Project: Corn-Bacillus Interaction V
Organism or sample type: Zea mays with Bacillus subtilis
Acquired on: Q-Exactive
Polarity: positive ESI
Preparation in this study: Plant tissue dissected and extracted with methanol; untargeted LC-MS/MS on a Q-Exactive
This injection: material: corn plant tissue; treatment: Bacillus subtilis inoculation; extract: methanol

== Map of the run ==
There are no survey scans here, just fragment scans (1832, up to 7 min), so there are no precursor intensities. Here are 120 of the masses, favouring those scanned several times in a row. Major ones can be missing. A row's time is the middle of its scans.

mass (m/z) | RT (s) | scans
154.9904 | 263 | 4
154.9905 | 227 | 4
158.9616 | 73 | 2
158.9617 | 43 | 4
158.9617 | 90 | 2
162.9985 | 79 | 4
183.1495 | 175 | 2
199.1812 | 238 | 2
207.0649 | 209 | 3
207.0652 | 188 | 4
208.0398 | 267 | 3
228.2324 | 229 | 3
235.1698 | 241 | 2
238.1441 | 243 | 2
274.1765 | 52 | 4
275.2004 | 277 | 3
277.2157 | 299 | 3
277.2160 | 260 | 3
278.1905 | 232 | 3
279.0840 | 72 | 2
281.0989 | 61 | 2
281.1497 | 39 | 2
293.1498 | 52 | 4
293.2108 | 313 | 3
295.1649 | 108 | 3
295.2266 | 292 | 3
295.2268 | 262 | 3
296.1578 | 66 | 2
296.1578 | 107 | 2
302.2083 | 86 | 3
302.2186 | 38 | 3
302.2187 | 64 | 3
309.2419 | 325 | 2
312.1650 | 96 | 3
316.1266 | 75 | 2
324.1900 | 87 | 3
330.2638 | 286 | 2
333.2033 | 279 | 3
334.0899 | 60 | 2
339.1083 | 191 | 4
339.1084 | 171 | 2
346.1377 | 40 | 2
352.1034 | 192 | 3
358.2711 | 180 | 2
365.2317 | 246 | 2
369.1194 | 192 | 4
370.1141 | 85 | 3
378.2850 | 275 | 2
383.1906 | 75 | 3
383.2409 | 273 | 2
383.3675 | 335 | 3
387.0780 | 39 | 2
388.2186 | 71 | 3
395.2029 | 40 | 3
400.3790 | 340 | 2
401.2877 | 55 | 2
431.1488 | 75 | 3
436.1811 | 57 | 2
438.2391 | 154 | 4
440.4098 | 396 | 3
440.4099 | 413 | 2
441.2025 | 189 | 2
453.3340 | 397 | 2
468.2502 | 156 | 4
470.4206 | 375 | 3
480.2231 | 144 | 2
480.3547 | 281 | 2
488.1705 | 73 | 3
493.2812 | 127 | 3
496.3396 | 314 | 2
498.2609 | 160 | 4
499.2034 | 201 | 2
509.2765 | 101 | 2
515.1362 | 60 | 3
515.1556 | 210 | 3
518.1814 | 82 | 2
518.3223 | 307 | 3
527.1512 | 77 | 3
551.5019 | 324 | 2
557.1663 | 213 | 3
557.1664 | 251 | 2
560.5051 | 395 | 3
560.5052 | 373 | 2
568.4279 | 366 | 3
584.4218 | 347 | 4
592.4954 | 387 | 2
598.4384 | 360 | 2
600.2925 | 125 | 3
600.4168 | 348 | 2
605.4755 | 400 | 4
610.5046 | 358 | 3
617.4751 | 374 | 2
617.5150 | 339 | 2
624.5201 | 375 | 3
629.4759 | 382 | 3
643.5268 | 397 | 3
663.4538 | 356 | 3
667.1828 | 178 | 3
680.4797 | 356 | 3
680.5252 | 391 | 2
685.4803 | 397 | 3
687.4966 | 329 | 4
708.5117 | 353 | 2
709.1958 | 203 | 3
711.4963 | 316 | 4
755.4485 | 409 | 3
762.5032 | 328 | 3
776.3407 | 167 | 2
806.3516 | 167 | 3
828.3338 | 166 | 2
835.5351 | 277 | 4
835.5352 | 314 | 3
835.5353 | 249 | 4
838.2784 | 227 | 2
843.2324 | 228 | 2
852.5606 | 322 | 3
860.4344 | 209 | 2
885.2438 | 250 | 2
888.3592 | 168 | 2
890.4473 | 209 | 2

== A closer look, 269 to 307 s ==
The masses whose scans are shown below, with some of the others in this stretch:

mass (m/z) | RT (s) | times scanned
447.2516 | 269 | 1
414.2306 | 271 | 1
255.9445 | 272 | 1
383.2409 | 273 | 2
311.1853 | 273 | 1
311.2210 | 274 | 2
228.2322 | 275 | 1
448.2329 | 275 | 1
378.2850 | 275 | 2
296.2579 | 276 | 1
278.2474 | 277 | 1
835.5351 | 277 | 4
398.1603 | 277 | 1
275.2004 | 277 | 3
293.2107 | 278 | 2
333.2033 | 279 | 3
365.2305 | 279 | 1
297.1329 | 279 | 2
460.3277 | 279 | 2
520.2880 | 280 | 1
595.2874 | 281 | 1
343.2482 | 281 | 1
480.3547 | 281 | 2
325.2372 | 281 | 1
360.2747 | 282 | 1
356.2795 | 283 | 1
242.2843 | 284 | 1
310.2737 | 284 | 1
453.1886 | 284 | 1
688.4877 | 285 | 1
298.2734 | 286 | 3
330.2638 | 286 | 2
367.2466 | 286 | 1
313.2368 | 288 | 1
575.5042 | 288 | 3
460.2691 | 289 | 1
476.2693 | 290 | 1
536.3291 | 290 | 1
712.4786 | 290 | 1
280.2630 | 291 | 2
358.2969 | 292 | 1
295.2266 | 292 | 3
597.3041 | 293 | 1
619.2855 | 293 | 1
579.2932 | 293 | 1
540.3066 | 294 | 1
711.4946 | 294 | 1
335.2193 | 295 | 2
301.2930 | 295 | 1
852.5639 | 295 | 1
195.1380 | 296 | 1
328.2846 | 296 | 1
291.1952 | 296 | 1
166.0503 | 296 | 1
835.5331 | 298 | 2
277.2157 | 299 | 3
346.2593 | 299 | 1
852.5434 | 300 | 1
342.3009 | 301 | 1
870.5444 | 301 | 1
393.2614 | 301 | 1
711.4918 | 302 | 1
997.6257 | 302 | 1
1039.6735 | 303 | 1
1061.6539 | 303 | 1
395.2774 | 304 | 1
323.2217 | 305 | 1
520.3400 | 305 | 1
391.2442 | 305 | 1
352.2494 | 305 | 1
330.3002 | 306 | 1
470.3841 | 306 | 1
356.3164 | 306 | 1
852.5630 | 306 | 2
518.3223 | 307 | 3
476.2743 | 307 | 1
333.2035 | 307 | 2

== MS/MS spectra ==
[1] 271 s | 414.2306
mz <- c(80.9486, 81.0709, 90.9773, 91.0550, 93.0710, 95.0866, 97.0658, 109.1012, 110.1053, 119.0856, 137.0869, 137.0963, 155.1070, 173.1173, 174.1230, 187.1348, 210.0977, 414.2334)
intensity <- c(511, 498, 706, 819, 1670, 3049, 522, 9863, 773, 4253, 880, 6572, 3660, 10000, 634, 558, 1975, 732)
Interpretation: Candidate ion formulas, none certain: C17H36NO10+, score 0.11. Fragments with one fitting formula: 119.0856 C9H11+, 109.1012 C8H13+, 97.0658 C6H9O+, 95.0866 C7H11+, 93.0710 C7H9+, 91.0550 C7H7+.

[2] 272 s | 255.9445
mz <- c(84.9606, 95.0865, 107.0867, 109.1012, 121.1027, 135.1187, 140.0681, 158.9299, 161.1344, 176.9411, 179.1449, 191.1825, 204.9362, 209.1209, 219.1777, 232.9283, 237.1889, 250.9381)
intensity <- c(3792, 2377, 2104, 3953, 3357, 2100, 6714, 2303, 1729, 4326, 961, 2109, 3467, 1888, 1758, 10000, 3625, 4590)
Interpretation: Likely inorganic or metal-containing ion. (p = 0.80)

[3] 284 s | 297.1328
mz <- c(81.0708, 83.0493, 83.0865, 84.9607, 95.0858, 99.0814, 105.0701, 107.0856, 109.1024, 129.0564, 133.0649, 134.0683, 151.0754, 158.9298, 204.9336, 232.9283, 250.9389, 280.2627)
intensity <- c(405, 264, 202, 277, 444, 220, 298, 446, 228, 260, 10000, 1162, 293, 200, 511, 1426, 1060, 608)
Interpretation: Ion C15H21O6+, likely [M+H]+ of C15H20O6; structure open. (p = 0.85).
Fragment ions:
- 133.0649 = C9H9O+
- 107.0856 = C8H11+
- 95.0858 = C7H11+
- 81.0708 = C6H9+

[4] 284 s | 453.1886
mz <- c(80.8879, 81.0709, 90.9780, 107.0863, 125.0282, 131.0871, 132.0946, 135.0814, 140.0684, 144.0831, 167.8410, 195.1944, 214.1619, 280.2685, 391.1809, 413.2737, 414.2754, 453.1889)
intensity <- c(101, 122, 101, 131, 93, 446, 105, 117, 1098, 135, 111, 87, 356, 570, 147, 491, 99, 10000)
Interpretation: Ion formula C24H30NaO7+; adduct and structure open. Another ion of the same compound would help confirm this.

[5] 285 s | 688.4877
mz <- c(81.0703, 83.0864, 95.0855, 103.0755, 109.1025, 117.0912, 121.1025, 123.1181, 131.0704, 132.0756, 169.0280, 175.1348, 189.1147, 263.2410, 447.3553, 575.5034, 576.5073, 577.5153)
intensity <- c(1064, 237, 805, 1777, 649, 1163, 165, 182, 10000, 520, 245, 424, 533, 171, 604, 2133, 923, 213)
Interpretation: Ion C33H70NO13+, likely [M+NH4]+ of C33H66O13; structure open. This scan alone may not settle the call. (p = 0.78).
Ranked candidates for C33H66O13 [M+NH4]+:
- 9% CC(O)COC(C)COC(C)COC(C)COC(C)COC(C)COC(C)COC(C)COC(C)COC(C)COC(C)C(=O)O (in silico)
- 4% CC(O)COC(C)COC(C)COC(C)COC(C)COC(C)COC(C)COC(C)COC(C)COC(C)COCCC(=O)O
- 87% none of these
Fragment ions:
- 131.0704 = C6H11O3+
- 117.0912 = C6H13O2+
- 103.0755 = C5H11O2+
- 95.0855 = C7H11+
- 81.0703 = C6H9+

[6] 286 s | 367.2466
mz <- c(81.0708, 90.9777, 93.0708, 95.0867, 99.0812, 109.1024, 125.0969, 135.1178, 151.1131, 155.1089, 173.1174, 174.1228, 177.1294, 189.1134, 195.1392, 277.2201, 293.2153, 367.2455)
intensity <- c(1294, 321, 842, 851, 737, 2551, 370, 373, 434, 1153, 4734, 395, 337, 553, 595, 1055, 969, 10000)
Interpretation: Best ion formula, uncertain: C21H35O5+. This scan alone may not settle the call. (p = 0.87).
Fragment ions:
- 367.2455 = C21H35O5+ precursor
- 195.1392 = C12H19O2+
- 189.1134 = C9H17O4+
- 173.1174 = C9H17O3+
- 135.1178 = C10H15+
- 125.0969 = C8H13O+
- 99.0812 = C6H11O+
- 95.0867 = C7H11+
- 93.0708 = C7H9+
- 81.0708 = C6H9+

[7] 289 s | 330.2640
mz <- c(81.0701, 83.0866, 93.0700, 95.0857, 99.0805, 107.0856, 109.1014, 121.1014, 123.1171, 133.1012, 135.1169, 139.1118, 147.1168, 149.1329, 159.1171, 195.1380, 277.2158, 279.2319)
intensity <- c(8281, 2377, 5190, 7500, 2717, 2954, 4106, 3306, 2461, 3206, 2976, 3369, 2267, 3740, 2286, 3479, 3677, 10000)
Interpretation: Ion C18H36NO4+, likely [M+NH4]+ of C18H32O4; structure open. (p = 0.95).
Fragment ions:
- 277.2158 = C18H29O2+
- 159.1171 = C12H15+
- 149.1329 = C11H17+
- 147.1168 = C11H15+
- 139.1118 = C9H15O+
- 135.1169 = C10H15+
- 133.1012 = C10H13+
- 123.1171 = C9H15+
- 121.1014 = C9H13+
- 109.1014 = C8H13+
- 107.0856 = C8H11+
- 99.0805 = C6H11O+
- 95.0857 = C7H11+
- 93.0700 = C7H9+
- 83.0866 = C6H11+
- 81.0701 = C6H9+

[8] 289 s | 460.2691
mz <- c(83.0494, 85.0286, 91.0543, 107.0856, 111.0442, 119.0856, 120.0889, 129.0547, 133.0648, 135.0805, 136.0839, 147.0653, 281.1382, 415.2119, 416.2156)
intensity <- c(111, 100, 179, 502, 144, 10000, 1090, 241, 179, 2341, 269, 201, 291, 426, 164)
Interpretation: Best ion formula, uncertain: C26H38NO6+. This scan alone may not settle the call. (p = 0.79).
Fragment ions:
- 415.2119 = C24H31O6+
- 135.0805 = C9H11O+
- 119.0856 = C9H11+
- 107.0856 = C8H11+

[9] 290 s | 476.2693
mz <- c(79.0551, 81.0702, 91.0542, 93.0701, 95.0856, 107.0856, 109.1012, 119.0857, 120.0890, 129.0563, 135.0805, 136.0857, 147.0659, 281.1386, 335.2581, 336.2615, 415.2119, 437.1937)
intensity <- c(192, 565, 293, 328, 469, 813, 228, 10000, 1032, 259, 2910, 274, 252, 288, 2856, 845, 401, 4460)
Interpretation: Fragments with one fitting formula: 119.0857 C9H11+, 107.0856 C8H11+, 81.0702 C6H9+.

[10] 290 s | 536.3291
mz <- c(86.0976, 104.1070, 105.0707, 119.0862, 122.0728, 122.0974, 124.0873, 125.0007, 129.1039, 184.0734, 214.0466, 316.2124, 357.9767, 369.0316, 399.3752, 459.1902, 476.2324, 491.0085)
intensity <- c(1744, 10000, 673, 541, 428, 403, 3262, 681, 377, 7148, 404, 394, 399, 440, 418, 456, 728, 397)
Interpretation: Fragments with one fitting formula: 119.0862 C9H11+, 105.0707 C8H9+, 104.1070 C5H14NO+, 86.0976 C5H12N+. Possible markers: 104.1070 (choline).

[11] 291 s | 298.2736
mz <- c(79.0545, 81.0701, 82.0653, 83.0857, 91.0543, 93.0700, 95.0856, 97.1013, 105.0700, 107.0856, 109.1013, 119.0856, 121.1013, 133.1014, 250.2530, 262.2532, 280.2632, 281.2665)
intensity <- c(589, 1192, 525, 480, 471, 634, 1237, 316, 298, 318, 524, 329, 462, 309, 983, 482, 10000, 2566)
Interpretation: A weak lead: SPB 18:2;O2, C18H35NO2, [M+H]+. (p = 0.61).
Fragment ions:
- 280.2632 = C18H34NO+
- 262.2532 = C18H32N+
- 250.2530 = C17H32N+
- 121.1013 = C9H13+
- 109.1013 = C8H13+
- 95.0856 = C7H11+
- 93.0700 = C7H9+
- 91.0543 = C7H7+
- 83.0857 = C6H11+
- 82.0653 = C5H8N+
- 81.0701 = C6H9+
- 79.0545 = C6H7+

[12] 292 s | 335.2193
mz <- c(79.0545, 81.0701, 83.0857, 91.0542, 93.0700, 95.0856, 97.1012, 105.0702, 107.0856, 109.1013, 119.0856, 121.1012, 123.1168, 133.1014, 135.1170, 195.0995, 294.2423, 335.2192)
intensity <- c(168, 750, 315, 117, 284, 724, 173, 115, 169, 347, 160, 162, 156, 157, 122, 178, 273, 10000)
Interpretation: Ion C18H32NaO4+, likely [M+Na]+ of C18H32O4; structure open. (p = 0.88).
Fragment ions:
- 335.2192 = C18H32NaO4+ precursor
- 195.0995 = C9H16NaO3+
- 135.1170 = C10H15+
- 133.1014 = C10H13+
- 123.1168 = C9H15+
- 121.1012 = C9H13+
- 119.0856 = C9H11+
- 109.1013 = C8H13+
- 107.0856 = C8H11+
- 105.0702 = C8H9+
- 97.1012 = C7H13+
- 95.0856 = C7H11+
- 93.0700 = C7H9+
- 91.0542 = C7H7+
- 83.0857 = C6H11+
- 81.0701 = C6H9+
- 79.0545 = C6H7+

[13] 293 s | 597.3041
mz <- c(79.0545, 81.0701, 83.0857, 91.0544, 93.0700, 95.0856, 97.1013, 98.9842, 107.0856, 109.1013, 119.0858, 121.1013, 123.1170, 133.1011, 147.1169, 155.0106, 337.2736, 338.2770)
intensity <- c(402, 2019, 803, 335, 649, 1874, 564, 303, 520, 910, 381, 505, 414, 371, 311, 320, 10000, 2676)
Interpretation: A weak lead: LPI 18:2, C27H49O12P, [M+H]+. (p = 0.65).
Fragment ions:
- 337.2736 = C21H37O3+
- 123.1170 = C9H15+
- 121.1013 = C9H13+
- 109.1013 = C8H13+
- 107.0856 = C8H11+
- 97.1013 = C7H13+
- 95.0856 = C7H11+
- 93.0700 = C7H9+
- 83.0857 = C6H11+
- 81.0701 = C6H9+
- 79.0545 = C6H7+

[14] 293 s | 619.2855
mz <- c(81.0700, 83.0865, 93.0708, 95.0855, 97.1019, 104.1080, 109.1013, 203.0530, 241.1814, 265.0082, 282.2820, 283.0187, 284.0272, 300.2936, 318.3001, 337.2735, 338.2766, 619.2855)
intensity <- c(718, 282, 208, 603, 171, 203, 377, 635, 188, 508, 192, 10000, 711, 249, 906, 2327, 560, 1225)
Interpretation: Comes out with scan 13, and the two masses fit one molecule, C27H49O12P, as [M+H]+ there and [M+Na]+ here. [M+Na]+ of LPI 18:2, C27H49O12P. (p = 0.92).
Fragment ions:
- 619.2855 = C27H49NaO12P+ precursor
- 283.0187 = C6H13NaO9P+
- 265.0082 = C6H11NaO8P+
- 203.0530 = C6H12NaO6+
- 95.0855 = C7H11+
- 81.0700 = C6H9+

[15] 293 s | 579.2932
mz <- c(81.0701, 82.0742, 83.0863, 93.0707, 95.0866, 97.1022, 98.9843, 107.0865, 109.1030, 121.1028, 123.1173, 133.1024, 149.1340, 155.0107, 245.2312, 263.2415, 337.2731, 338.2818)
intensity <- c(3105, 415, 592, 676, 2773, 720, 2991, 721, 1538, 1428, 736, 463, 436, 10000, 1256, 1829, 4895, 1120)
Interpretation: Comes out with scan 13, and together they fit one molecule, C27H49O12P, as [M+H]+ there and [M+H-H2O]+ here. That would make the ion C27H48O11P+.
Fragment ions:
- 337.2731 = C21H37O3+
- 155.0107 = C3H8O5P+
- 133.1024 = C10H13+
- 123.1173 = C9H15+
- 107.0865 = C8H11+
- 98.9843 = H4O4P+
- 97.1022 = C7H13+
- 95.0866 = C7H11+
- 93.0707 = C7H9+
- 83.0863 = C6H11+
- 81.0701 = C6H9+

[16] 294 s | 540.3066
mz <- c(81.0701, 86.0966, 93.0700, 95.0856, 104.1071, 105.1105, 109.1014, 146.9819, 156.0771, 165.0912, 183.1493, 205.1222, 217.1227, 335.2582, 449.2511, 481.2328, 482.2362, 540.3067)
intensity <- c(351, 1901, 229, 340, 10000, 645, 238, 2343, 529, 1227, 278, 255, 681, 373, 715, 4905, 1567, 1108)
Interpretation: Ion C26H48NNaO7P+, likely [M+Na]+ of C26H48NO7P; structure open. (p = 0.96). Class: Glycerophospholipids.
Fragment ions:
- 540.3067 = C26H48NNaO7P+ precursor
- 481.2328 = C23H39NaO7P+
- 217.1227 = C14H17O2+
- 165.0912 = C10H13O2+
- 146.9819 = C2H5NaO4P+
- 104.1071 = C5H14NO+
- 86.0966 = C5H12N+

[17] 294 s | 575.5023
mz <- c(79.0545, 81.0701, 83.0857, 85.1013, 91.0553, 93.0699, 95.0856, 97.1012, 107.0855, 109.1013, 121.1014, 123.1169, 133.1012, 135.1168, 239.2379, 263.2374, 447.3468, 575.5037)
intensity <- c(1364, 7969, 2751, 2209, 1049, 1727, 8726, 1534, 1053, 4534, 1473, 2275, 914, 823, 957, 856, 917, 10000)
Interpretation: Best ion formula, uncertain: C37H67O4+.
Fragment ions:
- 575.5037 = C37H67O4+ precursor
- 447.3468 = C28H47O4+
- 263.2374 = C18H31O+
- 239.2379 = C16H31O+
- 135.1168 = C10H15+
- 133.1012 = C10H13+
- 123.1169 = C9H15+
- 121.1014 = C9H13+
- 109.1013 = C8H13+
- 107.0855 = C8H11+
- 97.1012 = C7H13+
- 95.0856 = C7H11+
- 93.0699 = C7H9+
- 91.0553 = C7H7+
- 85.1013 = C6H13+
- 83.0857 = C6H11+
- 81.0701 = C6H9+
- 79.0545 = C6H7+

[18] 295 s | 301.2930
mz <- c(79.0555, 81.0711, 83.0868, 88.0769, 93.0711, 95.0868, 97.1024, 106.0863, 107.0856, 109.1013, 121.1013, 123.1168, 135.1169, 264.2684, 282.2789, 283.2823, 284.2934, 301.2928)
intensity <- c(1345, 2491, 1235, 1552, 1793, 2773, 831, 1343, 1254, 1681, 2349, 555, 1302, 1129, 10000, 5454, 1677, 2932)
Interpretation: Ion C18H38NO2+, likely [M+H]+ of C18H37NO2; structure open. What was isolated is the M+1 isotope of that ion. (p = 0.89)

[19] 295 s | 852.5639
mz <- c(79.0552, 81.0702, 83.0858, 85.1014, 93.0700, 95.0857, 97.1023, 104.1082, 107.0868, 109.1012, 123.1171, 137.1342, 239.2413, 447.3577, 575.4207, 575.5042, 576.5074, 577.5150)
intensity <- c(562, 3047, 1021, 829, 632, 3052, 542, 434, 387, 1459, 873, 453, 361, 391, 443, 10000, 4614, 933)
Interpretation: [M+NH4]+ of PI 34:2, C43H79O13P (rule-based lipid annotation).
Fragment ions:
- 575.5042 = C37H67O4+
- 123.1171 = C9H15+
- 109.1012 = C8H13+
- 97.1023 = C7H13+
- 95.0857 = C7H11+
- 93.0700 = C7H9+
- 85.1014 = C6H13+
- 83.0858 = C6H11+
- 81.0702 = C6H9+
- 79.0552 = C6H7+

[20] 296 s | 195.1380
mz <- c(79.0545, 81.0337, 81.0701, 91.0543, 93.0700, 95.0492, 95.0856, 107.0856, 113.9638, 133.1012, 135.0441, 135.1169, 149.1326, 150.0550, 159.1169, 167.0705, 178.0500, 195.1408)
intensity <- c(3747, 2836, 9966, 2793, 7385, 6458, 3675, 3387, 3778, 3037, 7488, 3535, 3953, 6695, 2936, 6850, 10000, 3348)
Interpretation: Ion formula C12H19O2+; adduct and structure open. (p = 1.00).
Fragment ions:
- 159.1169 = C12H15+
- 149.1326 = C11H17+
- 135.1169 = C10H15+
- 133.1012 = C10H13+
- 107.0856 = C8H11+
- 95.0856 = C7H11+
- 95.0492 = C6H7O+
- 93.0700 = C7H9+
- 91.0543 = C7H7+
- 81.0701 = C6H9+
- 81.0337 = C5H5O+
- 79.0545 = C6H7+

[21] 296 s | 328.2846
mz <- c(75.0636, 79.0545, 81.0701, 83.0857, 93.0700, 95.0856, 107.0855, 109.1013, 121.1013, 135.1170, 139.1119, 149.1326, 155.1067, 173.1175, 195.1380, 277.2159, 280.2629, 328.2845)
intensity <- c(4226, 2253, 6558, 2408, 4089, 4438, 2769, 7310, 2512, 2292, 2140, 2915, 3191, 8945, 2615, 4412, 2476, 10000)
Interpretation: Ion formula C19H38NO3+; adduct and structure open. This scan alone may not settle the call. (p = 0.97).
Fragment ions:
- 328.2845 = C19H38NO3+ precursor
- 280.2629 = C18H34NO+
- 173.1175 = C9H17O3+
- 155.1067 = C9H15O2+
- 149.1326 = C11H17+
- 139.1119 = C9H15O+
- 135.1170 = C10H15+
- 121.1013 = C9H13+
- 109.1013 = C8H13+
- 107.0855 = C8H11+
- 95.0856 = C7H11+
- 93.0700 = C7H9+
- 83.0857 = C6H11+
- 81.0701 = C6H9+
- 79.0545 = C6H7+

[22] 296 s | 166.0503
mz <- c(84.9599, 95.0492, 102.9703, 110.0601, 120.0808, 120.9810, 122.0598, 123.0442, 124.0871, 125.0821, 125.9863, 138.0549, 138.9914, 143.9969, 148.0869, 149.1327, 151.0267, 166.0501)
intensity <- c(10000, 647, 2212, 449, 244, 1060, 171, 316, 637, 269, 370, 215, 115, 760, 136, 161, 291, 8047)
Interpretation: Reads as calcium adduct ion (CaC2H12N3O3+). (p = 0.59)

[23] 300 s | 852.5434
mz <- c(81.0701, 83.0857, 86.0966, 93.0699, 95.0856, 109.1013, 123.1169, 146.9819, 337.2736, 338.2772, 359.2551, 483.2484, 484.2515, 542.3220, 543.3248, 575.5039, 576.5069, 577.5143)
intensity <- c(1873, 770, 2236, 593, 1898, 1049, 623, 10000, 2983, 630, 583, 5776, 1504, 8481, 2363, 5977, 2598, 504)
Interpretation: Best ion formula, uncertain: C44H80NNaO11P+. (p = 0.78).
Fragment ions:
- 359.2551 = C21H36NaO3+
- 146.9819 = C2H5NaO4P+
- 123.1169 = C9H15+
- 109.1013 = C8H13+
- 95.0856 = C7H11+
- 93.0699 = C7H9+
- 86.0966 = C5H12N+
- 83.0857 = C6H11+
- 81.0701 = C6H9+

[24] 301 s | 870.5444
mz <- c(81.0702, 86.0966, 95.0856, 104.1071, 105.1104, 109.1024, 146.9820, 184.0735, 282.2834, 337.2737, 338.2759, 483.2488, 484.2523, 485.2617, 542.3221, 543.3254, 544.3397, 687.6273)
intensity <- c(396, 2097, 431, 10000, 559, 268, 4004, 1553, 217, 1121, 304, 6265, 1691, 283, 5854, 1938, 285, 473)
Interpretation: Fragments with one fitting formula: 104.1071 C5H14NO+, 86.0966 C5H12N+. Possible markers: 104.1071 (choline).

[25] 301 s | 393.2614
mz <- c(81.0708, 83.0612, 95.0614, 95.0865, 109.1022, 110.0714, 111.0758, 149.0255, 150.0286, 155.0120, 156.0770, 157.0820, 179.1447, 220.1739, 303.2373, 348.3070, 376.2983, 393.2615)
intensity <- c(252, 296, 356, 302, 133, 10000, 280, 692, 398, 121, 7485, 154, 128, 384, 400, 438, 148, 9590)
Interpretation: Best ion formula, uncertain: C23H37O5+. This scan alone may not settle the call.

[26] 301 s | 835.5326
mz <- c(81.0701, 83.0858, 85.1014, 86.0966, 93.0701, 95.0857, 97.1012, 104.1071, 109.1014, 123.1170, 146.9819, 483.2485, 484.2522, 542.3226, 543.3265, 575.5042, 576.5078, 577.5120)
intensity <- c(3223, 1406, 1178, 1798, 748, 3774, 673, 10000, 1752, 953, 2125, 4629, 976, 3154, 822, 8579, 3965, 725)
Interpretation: Appears at about the same time as scan 19, and together they fit one molecule, C43H79O13P, as [M+NH4]+ there and [M+H]+ here. Going by this scan only: Fragments with one fitting formula: 123.1170 C9H15+, 109.1014 C8H13+, 104.1071 C5H14NO+, 97.1012 C7H13+, 95.0857 C7H11+, 93.0701 C7H9+, 86.0966 C5H12N+, 85.1014 C6H13+, 83.0858 C6H11+, 81.0701 C6H9+. Possible markers: 104.1071 (choline).

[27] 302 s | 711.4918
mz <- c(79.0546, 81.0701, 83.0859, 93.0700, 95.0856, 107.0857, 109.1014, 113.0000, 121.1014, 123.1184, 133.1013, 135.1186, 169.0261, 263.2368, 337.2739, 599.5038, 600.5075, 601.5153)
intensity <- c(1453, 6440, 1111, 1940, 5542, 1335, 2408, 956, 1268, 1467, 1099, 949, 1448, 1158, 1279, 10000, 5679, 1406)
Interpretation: Tentatively CCCCCC=CCC=CCCCCCCCC(=O)OCC(COP(=O)(O)OC)OC(=O)CCCCCCCC=CCC=CCCCCC or a related isomer (C40H71O8P, [M+H]+). (p = 0.56). Class: Glycerophospholipids.
Fragment ions:
- 599.5038 = C39H67O4+
- 337.2739 = C21H37O3+
- 263.2368 = C18H31O+
- 169.0261 = C4H10O5P+
- 133.1013 = C10H13+
- 121.1014 = C9H13+
- 113.0000 = CH6O4P+
- 109.1014 = C8H13+
- 107.0857 = C8H11+
- 95.0856 = C7H11+
- 93.0700 = C7H9+
- 83.0859 = C6H11+
- 81.0701 = C6H9+
- 79.0546 = C6H7+

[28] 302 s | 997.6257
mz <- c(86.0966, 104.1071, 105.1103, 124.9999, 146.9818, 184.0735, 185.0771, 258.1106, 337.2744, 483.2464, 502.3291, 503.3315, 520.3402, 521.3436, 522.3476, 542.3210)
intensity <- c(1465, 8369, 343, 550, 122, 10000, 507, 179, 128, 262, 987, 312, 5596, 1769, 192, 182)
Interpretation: Fragments with one fitting formula: 104.1071 C5H14NO+, 86.0966 C5H12N+. Possible markers: 104.1071 (choline).

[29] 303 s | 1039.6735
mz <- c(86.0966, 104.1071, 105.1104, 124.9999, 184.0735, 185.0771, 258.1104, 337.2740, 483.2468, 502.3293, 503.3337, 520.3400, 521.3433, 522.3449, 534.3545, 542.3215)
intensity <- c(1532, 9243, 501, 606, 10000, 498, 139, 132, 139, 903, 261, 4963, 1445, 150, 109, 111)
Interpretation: Best ion formula, uncertain: C52H101N2O14P2+. (p = 0.84). Class: Glycerophospholipids.
Fragment ions:
- 184.0735 = C5H15NO4P+
- 124.9999 = C2H6O4P+
- 104.1071 = C5H14NO+
- 86.0966 = C5H12N+

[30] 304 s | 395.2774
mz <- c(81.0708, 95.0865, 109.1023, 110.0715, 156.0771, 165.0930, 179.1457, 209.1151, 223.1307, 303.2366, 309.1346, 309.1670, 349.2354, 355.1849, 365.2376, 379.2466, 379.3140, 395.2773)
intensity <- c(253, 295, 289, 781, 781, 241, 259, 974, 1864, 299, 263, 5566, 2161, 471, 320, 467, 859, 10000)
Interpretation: Best ion formula, uncertain: C23H39O5+. This scan alone may not settle the call.

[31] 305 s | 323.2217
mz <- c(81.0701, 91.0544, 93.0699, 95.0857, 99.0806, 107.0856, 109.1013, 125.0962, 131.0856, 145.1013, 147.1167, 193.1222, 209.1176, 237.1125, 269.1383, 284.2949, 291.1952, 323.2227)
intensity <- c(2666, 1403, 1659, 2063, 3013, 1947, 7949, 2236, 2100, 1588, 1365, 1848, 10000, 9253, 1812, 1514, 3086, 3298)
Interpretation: Best ion formula, uncertain: C19H31O4+. (p = 0.83).
Fragment ions:
- 323.2227 = C19H31O4+ precursor
- 291.1952 = C18H27O3+
- 237.1125 = C13H17O4+
- 209.1176 = C12H17O3+
- 193.1222 = C12H17O2+
- 147.1167 = C11H15+
- 145.1013 = C11H13+
- 131.0856 = C10H11+
- 125.0962 = C8H13O+
- 109.1013 = C8H13+
- 107.0856 = C8H11+
- 99.0806 = C6H11O+
- 95.0857 = C7H11+
- 93.0699 = C7H9+
- 91.0544 = C7H7+
- 81.0701 = C6H9+

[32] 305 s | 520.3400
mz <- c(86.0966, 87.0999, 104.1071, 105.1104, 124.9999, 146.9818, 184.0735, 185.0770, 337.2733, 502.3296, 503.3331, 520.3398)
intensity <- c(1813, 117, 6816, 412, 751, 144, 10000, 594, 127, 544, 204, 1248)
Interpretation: Level 3: LPC 18:2 | C26H50NO7P | [M+H]+.
Fragment ions:
- 520.3398 = C26H51NO7P+ precursor
- 502.3296 = C26H49NO6P+
- 184.0735 = C5H15NO4P+
- 124.9999 = C2H6O4P+
- 104.1071 = C5H14NO+
- 86.0966 = C5H12N+

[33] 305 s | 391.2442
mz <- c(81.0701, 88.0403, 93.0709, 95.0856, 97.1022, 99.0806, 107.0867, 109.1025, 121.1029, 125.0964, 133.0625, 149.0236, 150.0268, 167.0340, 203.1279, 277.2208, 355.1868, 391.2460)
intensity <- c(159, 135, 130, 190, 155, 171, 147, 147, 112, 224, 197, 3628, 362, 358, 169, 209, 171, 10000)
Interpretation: Best ion formula, uncertain: C21H36NaO5+. (p = 0.72).
Fragment ions:
- 391.2460 = C21H36NaO5+ precursor
- 203.1279 = C10H19O4+
- 167.0340 = C8H7O4+
- 149.0236 = C8H5O3+
- 133.0625 = C7H10NaO+
- 125.0964 = C8H13O+
- 107.0867 = C8H11+
- 99.0806 = C6H11O+
- 97.1022 = C7H13+
- 95.0856 = C7H11+
- 81.0701 = C6H9+

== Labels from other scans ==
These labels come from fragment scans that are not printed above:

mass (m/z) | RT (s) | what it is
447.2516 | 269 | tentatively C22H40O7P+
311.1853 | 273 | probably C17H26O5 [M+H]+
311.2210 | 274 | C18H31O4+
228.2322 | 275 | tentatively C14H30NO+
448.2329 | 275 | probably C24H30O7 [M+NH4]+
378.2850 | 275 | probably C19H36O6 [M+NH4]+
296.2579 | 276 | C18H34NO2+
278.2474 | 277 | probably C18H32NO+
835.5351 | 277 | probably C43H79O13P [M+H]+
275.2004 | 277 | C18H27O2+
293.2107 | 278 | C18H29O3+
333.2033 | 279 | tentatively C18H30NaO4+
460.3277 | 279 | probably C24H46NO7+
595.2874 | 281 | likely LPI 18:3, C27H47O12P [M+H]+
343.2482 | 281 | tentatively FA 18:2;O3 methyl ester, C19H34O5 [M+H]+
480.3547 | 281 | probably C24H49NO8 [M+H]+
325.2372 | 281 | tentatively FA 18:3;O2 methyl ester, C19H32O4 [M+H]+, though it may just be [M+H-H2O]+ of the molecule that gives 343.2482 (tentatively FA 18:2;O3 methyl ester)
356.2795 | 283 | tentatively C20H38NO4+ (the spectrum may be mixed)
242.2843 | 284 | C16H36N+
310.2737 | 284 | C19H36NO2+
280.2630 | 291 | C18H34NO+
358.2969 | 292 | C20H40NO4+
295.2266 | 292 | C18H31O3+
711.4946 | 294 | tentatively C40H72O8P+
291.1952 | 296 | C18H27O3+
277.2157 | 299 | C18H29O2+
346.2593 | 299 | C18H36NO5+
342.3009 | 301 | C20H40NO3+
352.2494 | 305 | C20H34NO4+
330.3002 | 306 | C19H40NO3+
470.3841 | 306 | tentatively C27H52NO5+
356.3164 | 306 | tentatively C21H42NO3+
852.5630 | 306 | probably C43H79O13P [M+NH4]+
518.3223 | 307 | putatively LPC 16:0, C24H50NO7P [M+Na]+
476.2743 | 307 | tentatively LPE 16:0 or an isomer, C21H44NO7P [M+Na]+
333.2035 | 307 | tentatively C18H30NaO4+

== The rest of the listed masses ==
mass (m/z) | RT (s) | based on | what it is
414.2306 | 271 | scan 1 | unassigned
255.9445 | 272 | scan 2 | probably an inorganic or metal-containing ion
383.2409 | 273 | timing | probably [M+Na]+ of the molecule that gives 378.2850 (C19H36O6)
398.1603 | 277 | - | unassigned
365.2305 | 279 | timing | probably [M+Na]+ of the molecule that gives 343.2482 (tentatively FA 18:2;O3 methyl ester)
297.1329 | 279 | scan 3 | probably C15H20O6 [M+H]+
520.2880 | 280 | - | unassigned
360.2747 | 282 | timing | probably [M+NH4]+ of the molecule that gives 343.2482 (tentatively FA 18:2;O3 methyl ester)
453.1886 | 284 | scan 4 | probably C24H30NaO7+
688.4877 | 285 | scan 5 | probably C33H66O13 [M+NH4]+
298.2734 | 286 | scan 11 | tentatively SPB 18:2;O2, C18H35NO2 [M+H]+
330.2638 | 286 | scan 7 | probably C18H32O4 [M+NH4]+
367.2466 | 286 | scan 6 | tentatively C21H35O5+
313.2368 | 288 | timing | probably [M+H]+ of the molecule that gives 330.2638 (C18H32O4)
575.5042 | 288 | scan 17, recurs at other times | tentatively C37H67O4+ (perhaps background, or a peak's tail)
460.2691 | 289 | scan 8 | tentatively C26H38NO6+
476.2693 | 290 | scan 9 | unassigned
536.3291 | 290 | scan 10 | unassigned
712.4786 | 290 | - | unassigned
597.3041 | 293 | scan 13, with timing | probably [M+H]+ of the molecule that gives 619.2855 (LPI 18:2)
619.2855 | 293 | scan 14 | LPI 18:2, C27H49O12P [M+Na]+
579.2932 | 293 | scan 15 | tentatively C27H48O11P+
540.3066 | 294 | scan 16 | probably C26H48NO7P [M+Na]+
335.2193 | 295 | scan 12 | probably C18H32O4 [M+Na]+
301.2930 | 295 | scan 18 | perhaps an isotope peak of C18H38NO2+
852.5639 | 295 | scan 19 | PI 34:2, C43H79O13P [M+NH4]+
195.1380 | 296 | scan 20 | C12H19O2+
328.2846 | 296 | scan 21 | probably C19H38NO3+
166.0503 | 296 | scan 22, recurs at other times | probably a calcium adduct ion (perhaps background, or a peak's tail)
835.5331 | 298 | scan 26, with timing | probably [M+H]+ of the molecule that gives 852.5639 (PI 34:2)
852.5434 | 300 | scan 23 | tentatively C44H80NNaO11P+
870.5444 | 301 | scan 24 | unassigned
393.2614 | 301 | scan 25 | tentatively C23H37O5+
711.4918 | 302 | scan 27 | tentatively CCCCCC=CCC=CCCCCCCCC(=O)OCC(COP(=O)(O)OC)OC(=O)CCCCCCCC=CCC=CCCCCC or an isomer, C40H71O8P [M+H]+
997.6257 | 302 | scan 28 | unassigned
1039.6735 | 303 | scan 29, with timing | probably [2M+H]+ of the molecule that gives 520.3400 (LPC 18:2)
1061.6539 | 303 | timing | probably [2M+Na]+ of the molecule that gives 520.3400 (LPC 18:2)
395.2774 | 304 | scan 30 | tentatively C23H39O5+
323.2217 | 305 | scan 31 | tentatively C19H31O4+
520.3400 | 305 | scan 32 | LPC 18:2, C26H50NO7P [M+H]+
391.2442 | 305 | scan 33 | tentatively C21H36NaO5+

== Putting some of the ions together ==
- At 275 s, 2 masses probably come from one molecule, C19H36O6: 378.2850 [M+NH4]+ and 383.2409 [M+Na]+.
- At 281 s, 3 masses probably come from one molecule, tentatively FA 18:2;O3 methyl ester (C19H34O5): 343.2482 [M+H]+, 365.2305 [M+Na]+ and 360.2747 [M+NH4]+.
- At 286 s, 2 masses probably come from one molecule, C18H32O4: 330.2638 [M+NH4]+ and 313.2368 [M+H]+.
- At 293 s, 2 masses probably come from one molecule, LPI 18:2 (C27H49O12P): 619.2855 [M+Na]+ and 597.3041 [M+H]+.
- At 295 s, 2 masses probably come from one molecule, PI 34:2 (C43H79O13P): 852.5639 [M+NH4]+ and 835.5331 [M+H]+.
- At 305 s, 3 masses probably come from one molecule, LPC 18:2 (C26H50NO7P): 520.3400 [M+H]+, 1039.6735 [2M+H]+ and 1061.6539 [2M+Na]+.